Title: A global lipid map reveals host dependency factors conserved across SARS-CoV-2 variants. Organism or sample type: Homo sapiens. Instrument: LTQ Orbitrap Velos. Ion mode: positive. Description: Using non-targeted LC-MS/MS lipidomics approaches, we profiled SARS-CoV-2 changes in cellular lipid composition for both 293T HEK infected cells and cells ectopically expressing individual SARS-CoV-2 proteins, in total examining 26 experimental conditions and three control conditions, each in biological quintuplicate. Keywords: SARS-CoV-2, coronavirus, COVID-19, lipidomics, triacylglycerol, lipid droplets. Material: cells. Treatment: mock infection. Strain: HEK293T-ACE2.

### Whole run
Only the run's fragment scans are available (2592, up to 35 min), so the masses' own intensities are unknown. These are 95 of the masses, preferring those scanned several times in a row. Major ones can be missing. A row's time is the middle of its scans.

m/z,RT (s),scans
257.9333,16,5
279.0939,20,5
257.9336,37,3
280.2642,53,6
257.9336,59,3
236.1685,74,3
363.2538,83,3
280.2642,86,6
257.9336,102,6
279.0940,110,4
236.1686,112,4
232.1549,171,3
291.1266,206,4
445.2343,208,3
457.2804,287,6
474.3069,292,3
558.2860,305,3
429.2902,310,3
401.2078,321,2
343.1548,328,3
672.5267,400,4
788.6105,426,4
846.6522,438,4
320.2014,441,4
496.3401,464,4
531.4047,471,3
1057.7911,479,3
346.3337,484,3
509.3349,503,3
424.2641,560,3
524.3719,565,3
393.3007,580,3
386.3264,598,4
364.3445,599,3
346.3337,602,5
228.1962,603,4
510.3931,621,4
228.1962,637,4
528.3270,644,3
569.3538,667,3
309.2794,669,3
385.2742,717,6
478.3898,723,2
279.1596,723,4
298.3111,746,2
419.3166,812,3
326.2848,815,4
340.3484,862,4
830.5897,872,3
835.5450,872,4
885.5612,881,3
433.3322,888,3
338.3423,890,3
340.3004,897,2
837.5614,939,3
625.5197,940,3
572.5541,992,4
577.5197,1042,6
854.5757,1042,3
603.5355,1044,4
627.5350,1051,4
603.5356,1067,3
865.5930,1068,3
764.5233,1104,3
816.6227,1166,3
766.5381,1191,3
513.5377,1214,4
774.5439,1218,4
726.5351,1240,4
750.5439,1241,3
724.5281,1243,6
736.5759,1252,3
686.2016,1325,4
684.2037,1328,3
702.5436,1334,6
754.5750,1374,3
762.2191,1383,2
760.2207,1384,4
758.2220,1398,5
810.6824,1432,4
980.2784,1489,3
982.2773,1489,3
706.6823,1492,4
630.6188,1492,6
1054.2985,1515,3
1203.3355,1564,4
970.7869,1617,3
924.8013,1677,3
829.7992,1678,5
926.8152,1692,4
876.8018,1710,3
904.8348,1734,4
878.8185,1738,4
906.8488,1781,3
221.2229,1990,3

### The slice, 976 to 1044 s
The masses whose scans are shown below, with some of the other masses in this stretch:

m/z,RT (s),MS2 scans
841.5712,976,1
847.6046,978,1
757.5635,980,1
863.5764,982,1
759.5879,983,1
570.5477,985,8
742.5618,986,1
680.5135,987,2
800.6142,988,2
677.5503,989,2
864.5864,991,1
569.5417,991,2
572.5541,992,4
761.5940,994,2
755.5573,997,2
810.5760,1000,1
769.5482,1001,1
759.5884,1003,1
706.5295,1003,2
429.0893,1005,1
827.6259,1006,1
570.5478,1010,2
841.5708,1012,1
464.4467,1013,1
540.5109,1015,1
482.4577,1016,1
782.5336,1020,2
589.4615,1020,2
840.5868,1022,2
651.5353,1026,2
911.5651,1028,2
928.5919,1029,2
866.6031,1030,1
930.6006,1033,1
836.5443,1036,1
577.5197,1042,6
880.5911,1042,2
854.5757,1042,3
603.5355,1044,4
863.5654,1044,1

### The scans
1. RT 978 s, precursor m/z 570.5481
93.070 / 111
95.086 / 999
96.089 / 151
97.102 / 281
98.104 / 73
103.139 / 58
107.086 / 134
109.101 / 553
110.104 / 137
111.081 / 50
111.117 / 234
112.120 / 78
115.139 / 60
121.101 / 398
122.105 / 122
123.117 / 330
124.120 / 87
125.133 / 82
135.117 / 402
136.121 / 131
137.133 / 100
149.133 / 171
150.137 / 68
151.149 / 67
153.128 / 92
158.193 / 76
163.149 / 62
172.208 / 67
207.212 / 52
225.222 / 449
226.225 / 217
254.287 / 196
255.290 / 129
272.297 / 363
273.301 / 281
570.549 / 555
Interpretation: Fragments with one fitting formula: 153.128 C10H17O+, 151.149 C11H19+, 149.133 C11H17+, 137.133 C10H17+, 135.117 C10H15+, 125.133 C9H17+, 123.117 C9H15+, 121.101 C9H13+, 111.117 C8H15+, 109.101 C8H13+, 107.086 C8H11+, 97.102 C7H13+, 95.086 C7H11+, 93.070 C7H9+. Tentative formulas, best first: C35H72NO4+, score 0.22.

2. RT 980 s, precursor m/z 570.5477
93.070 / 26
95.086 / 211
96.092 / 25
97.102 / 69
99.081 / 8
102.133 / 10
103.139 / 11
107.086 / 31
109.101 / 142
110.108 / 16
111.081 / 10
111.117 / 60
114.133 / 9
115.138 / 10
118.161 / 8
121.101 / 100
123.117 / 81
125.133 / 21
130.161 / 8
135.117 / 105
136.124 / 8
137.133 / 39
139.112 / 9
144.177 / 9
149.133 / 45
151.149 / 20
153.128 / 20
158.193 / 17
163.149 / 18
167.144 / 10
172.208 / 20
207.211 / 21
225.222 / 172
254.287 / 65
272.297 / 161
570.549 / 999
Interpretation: Fragments with one fitting formula: 163.149 C12H19+, 153.128 C10H17O+, 151.149 C11H19+, 149.133 C11H17+, 137.133 C10H17+, 135.117 C10H15+, 125.133 C9H17+, 123.117 C9H15+, 121.101 C9H13+, 111.117 C8H15+, 109.101 C8H13+, 107.086 C8H11+, 97.102 C7H13+, 95.086 C7H11+, 93.070 C7H9+.

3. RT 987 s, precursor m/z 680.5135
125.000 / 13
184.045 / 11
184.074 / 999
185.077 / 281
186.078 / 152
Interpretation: Tentative composition C36H73NO8P+. What was isolated is the M+2 isotope of that ion.

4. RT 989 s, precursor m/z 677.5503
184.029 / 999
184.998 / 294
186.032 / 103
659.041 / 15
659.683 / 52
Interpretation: Likely inorganic or metal-containing ion. This scan alone may not settle the call.

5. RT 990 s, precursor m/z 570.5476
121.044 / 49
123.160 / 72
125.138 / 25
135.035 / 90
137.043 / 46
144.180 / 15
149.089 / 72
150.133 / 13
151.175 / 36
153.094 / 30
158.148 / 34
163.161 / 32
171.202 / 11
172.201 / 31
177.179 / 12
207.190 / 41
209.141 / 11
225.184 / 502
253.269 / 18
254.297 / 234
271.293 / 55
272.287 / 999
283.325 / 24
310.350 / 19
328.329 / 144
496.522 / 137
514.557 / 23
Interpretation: Tentative composition C35H72NO4+. This scan alone may not settle the call. Much of the strong signal is not assigned to this ion.

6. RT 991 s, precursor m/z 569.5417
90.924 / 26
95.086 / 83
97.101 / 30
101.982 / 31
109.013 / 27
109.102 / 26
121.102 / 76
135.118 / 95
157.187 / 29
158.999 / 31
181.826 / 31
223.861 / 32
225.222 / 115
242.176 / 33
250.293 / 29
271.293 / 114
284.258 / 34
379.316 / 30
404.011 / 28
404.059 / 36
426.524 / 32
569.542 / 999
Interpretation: Fragments with one fitting formula: 135.118 C10H15+, 121.102 C9H13+, 97.101 C7H13+, 95.086 C7H11+.

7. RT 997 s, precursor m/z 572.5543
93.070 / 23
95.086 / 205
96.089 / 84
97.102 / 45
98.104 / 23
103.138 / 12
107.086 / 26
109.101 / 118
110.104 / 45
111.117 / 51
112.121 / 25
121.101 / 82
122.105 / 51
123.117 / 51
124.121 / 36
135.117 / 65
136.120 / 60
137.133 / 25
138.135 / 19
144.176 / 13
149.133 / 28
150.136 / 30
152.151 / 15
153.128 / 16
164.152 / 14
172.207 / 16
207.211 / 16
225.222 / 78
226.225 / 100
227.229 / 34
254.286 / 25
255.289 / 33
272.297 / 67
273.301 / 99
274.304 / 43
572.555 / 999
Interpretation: Fragments with one fitting formula: 153.128 C10H17O+, 149.133 C11H17+, 137.133 C10H17+, 135.117 C10H15+, 123.117 C9H15+, 121.101 C9H13+, 111.117 C8H15+, 109.101 C8H13+, 107.086 C8H11+, 97.102 C7H13+, 95.086 C7H11+, 93.070 C7H9+.

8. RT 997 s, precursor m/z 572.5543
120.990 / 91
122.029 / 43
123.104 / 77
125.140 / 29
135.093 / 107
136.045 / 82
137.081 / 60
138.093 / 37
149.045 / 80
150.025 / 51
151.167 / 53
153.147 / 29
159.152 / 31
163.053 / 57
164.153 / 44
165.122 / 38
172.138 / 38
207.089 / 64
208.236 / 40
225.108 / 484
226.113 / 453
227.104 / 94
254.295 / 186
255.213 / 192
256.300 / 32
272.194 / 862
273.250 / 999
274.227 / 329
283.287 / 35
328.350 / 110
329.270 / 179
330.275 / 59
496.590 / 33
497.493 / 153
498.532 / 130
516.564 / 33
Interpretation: Fragments with one fitting formula: 149.045 C5H9O5+, 137.081 C5H13O4+.

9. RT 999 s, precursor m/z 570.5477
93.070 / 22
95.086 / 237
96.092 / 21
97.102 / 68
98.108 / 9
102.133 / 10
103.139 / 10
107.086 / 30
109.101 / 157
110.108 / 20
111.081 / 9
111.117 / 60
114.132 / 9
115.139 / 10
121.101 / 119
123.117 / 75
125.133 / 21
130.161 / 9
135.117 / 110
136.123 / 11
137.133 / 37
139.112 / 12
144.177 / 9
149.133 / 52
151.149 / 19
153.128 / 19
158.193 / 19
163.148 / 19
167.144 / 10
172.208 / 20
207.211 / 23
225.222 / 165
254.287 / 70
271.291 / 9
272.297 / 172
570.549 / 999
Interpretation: Tentative composition C35H72NO4+. This scan alone may not settle the call.
Fragment ions:
  93.070 = C7H9+
  95.086 = C7H11+
  97.102 = C7H13+
  107.086 = C8H11+
  109.101 = C8H13+
  111.117 = C8H15+
  121.101 = C9H13+
  123.117 = C9H15+
  125.133 = C9H17+
  135.117 = C10H15+
  137.133 = C10H17+
  139.112 = C9H15O+
  149.133 = C11H17+
  151.149 = C11H19+
  153.128 = C10H17O+
  163.148 = C12H19+
  167.144 = C11H19O+
  207.211 = C15H27+
  225.222 = C15H29O+
  570.549 = C35H72NO4+ (precursor)

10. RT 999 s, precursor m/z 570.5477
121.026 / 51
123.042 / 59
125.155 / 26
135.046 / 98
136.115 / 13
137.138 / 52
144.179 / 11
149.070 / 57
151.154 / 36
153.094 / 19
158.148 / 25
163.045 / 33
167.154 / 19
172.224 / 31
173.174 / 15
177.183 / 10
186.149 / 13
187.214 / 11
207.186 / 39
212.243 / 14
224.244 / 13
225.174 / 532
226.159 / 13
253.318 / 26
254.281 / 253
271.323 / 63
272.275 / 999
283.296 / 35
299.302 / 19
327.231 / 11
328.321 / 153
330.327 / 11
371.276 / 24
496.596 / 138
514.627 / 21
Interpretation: Tentative composition C35H72NO4+. This scan alone may not settle the call. Much of the strong signal is not assigned to this ion.

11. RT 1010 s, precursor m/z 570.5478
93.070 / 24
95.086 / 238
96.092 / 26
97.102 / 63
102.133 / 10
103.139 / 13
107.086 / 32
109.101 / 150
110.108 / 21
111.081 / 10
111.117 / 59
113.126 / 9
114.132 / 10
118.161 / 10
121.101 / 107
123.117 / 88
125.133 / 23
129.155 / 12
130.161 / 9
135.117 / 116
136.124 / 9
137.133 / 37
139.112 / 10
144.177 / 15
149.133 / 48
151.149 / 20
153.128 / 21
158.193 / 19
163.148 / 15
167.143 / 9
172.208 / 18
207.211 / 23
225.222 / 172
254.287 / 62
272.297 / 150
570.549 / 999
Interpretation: Fragments with one fitting formula: 163.148 C12H19+, 153.128 C10H17O+, 151.149 C11H19+, 149.133 C11H17+, 137.133 C10H17+, 135.117 C10H15+, 125.133 C9H17+, 123.117 C9H15+, 121.101 C9H13+, 111.117 C8H15+, 109.101 C8H13+, 107.086 C8H11+, 97.102 C7H13+, 95.086 C7H11+, 93.070 C7H9+. Tentative formulas, best first: C35H72NO4+, score 0.41.

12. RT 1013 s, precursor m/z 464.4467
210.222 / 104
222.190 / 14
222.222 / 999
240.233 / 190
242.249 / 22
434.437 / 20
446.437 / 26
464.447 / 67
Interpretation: The ion is C30H58NO2+.
Fragment ions:
  210.222 = C14H28N+
  222.222 = C15H28N+
  240.233 = C15H30NO+
  464.447 = C30H58NO2+ (precursor)

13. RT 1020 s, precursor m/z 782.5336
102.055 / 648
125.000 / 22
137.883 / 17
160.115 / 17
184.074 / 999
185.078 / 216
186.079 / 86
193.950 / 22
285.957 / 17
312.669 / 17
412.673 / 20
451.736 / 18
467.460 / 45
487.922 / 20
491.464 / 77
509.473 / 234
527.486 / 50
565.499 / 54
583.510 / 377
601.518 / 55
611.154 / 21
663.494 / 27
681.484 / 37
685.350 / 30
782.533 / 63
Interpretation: Tentative composition C43H77NO9P+.
Fragment ions:
  102.055 = C4H8NO2+
  184.074 = C5H15NO4P+
  509.473 = C36H61O+
  565.499 = C39H65O2+
  583.510 = C39H67O3+ (C4H10NO6P lost)
  601.518 = C39H69O4+ (C4H8NO5P lost)
  782.533 = C43H77NO9P+ (precursor)

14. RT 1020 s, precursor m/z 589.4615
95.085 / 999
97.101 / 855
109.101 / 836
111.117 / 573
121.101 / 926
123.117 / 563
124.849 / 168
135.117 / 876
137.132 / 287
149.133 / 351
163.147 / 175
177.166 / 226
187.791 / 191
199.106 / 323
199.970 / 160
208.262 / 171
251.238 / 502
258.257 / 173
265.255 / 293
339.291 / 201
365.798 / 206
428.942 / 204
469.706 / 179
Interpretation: Tentative formulas, best first: C40H61O3+, score 0.63. Assuming C40H61O3+: assigned product ions: 339.291 C21H39O3+, 251.238 C17H31O+, 149.133 C11H17+, 137.132 C10H17+, 135.117 C10H15+, 123.117 C9H15+, 121.101 C9H13+, 111.117 C8H15+, 109.101 C8H13+, 97.101 C7H13+, 95.085 C7H11+.

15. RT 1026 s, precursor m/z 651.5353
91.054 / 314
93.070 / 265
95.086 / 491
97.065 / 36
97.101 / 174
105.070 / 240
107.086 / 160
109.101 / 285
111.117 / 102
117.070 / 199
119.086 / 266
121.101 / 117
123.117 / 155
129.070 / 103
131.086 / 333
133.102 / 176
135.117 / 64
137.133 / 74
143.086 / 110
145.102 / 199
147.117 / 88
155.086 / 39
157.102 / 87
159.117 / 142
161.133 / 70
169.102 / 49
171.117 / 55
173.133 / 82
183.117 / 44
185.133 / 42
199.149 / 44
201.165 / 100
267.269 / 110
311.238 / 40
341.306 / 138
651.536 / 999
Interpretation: The ion is C43H71O4+. Class: Glycerolipids.
Fragment ions:
  91.054 = C7H7+
  93.070 = C7H9+
  95.086 = C7H11+
  97.065 = C6H9O+
  97.101 = C7H13+
  105.070 = C8H9+
  107.086 = C8H11+
  109.101 = C8H13+
  111.117 = C8H15+
  117.070 = C9H9+
  119.086 = C9H11+
  121.101 = C9H13+
  123.117 = C9H15+
  129.070 = C10H9+
  131.086 = C10H11+
  133.102 = C10H13+
  135.117 = C10H15+
  137.133 = C10H17+
  143.086 = C11H11+
  145.102 = C11H13+
  147.117 = C11H15+
  155.086 = C12H11+
  157.102 = C12H13+
  159.117 = C12H15+
  161.133 = C12H17+
  169.102 = C13H13+
  171.117 = C13H15+
  173.133 = C13H17+
  183.117 = C14H15+
  185.133 = C14H17+
  199.149 = C15H19+
  201.165 = C15H21+
  267.269 = C18H35O+
  311.238 = C22H31O+
  341.306 = C21H41O3+
  651.536 = C43H71O4+ (precursor)

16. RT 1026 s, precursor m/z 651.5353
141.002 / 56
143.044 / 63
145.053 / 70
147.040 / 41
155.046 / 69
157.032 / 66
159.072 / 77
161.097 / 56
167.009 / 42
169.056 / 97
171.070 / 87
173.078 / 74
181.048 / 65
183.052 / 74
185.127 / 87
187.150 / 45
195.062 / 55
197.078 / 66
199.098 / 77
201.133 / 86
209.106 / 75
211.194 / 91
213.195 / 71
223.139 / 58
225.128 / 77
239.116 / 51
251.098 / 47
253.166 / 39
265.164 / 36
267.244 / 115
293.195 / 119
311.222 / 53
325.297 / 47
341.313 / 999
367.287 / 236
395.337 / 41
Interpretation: Tentative composition C43H71O4+. This scan alone may not settle the call. Much of the strong signal is not assigned to this ion.

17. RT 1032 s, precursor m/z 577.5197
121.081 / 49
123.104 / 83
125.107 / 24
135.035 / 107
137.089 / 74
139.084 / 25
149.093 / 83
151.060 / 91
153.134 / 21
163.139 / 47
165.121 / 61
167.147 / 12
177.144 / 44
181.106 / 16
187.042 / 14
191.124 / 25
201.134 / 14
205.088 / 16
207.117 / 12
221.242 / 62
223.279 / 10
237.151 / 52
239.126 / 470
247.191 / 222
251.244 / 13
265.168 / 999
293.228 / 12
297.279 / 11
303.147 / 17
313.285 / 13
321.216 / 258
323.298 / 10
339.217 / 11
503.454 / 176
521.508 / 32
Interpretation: Tentative composition C37H69O4+. This scan alone may not settle the call. Much of the strong signal is not assigned to this ion.

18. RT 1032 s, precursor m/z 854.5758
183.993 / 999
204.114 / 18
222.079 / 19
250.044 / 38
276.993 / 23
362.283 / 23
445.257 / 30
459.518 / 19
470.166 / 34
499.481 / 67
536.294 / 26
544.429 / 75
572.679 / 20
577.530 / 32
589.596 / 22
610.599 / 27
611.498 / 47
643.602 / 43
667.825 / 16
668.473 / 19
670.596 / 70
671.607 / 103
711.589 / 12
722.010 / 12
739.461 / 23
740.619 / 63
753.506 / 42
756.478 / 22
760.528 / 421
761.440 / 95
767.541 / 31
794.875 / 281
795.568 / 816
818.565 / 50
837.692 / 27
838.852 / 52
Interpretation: Tentative composition C43H85NO13P+. This scan alone may not settle the call.

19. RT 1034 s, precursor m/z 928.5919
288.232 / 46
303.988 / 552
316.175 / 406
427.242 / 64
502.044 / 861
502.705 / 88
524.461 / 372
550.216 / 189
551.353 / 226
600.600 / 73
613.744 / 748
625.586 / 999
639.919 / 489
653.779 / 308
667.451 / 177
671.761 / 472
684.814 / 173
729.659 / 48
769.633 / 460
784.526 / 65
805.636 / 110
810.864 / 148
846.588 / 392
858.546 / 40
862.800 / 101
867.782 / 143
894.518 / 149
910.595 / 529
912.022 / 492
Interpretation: Tentative composition C49H87NO13P+. This scan alone may not settle the call.

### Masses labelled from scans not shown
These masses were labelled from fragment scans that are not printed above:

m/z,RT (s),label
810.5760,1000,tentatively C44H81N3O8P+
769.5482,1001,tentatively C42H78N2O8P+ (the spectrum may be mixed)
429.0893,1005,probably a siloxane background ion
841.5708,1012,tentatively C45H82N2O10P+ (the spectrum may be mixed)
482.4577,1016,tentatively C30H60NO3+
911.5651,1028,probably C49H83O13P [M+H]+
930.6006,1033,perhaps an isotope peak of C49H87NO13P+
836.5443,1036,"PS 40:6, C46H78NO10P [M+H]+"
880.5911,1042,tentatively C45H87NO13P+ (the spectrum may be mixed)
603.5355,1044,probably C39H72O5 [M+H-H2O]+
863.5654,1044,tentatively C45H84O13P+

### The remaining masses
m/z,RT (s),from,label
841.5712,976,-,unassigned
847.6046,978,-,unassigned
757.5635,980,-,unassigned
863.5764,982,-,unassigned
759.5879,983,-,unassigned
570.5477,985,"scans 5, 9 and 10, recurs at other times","tentatively C35H72NO4+ (the spectrum may be mixed) (perhaps background, or a peak's tail)"
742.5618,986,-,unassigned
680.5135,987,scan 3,perhaps an isotope peak of C36H73NO8P+
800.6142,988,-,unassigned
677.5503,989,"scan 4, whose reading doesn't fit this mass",unassigned
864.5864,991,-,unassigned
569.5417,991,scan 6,unassigned
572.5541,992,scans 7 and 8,unassigned
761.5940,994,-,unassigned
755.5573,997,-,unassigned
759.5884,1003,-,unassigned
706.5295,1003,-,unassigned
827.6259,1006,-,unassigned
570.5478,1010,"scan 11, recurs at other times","unassigned (perhaps background, or a peak's tail)"
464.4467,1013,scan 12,C30H58NO2+
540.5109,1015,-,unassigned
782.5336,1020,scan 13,tentatively C43H77NO9P+
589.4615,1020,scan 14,unassigned
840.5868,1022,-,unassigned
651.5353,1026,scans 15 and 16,C43H71O4+
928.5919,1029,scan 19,tentatively C49H87NO13P+
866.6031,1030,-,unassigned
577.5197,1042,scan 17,tentatively C37H69O4+ (the spectrum may be mixed)
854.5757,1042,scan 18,tentatively C43H85NO13P+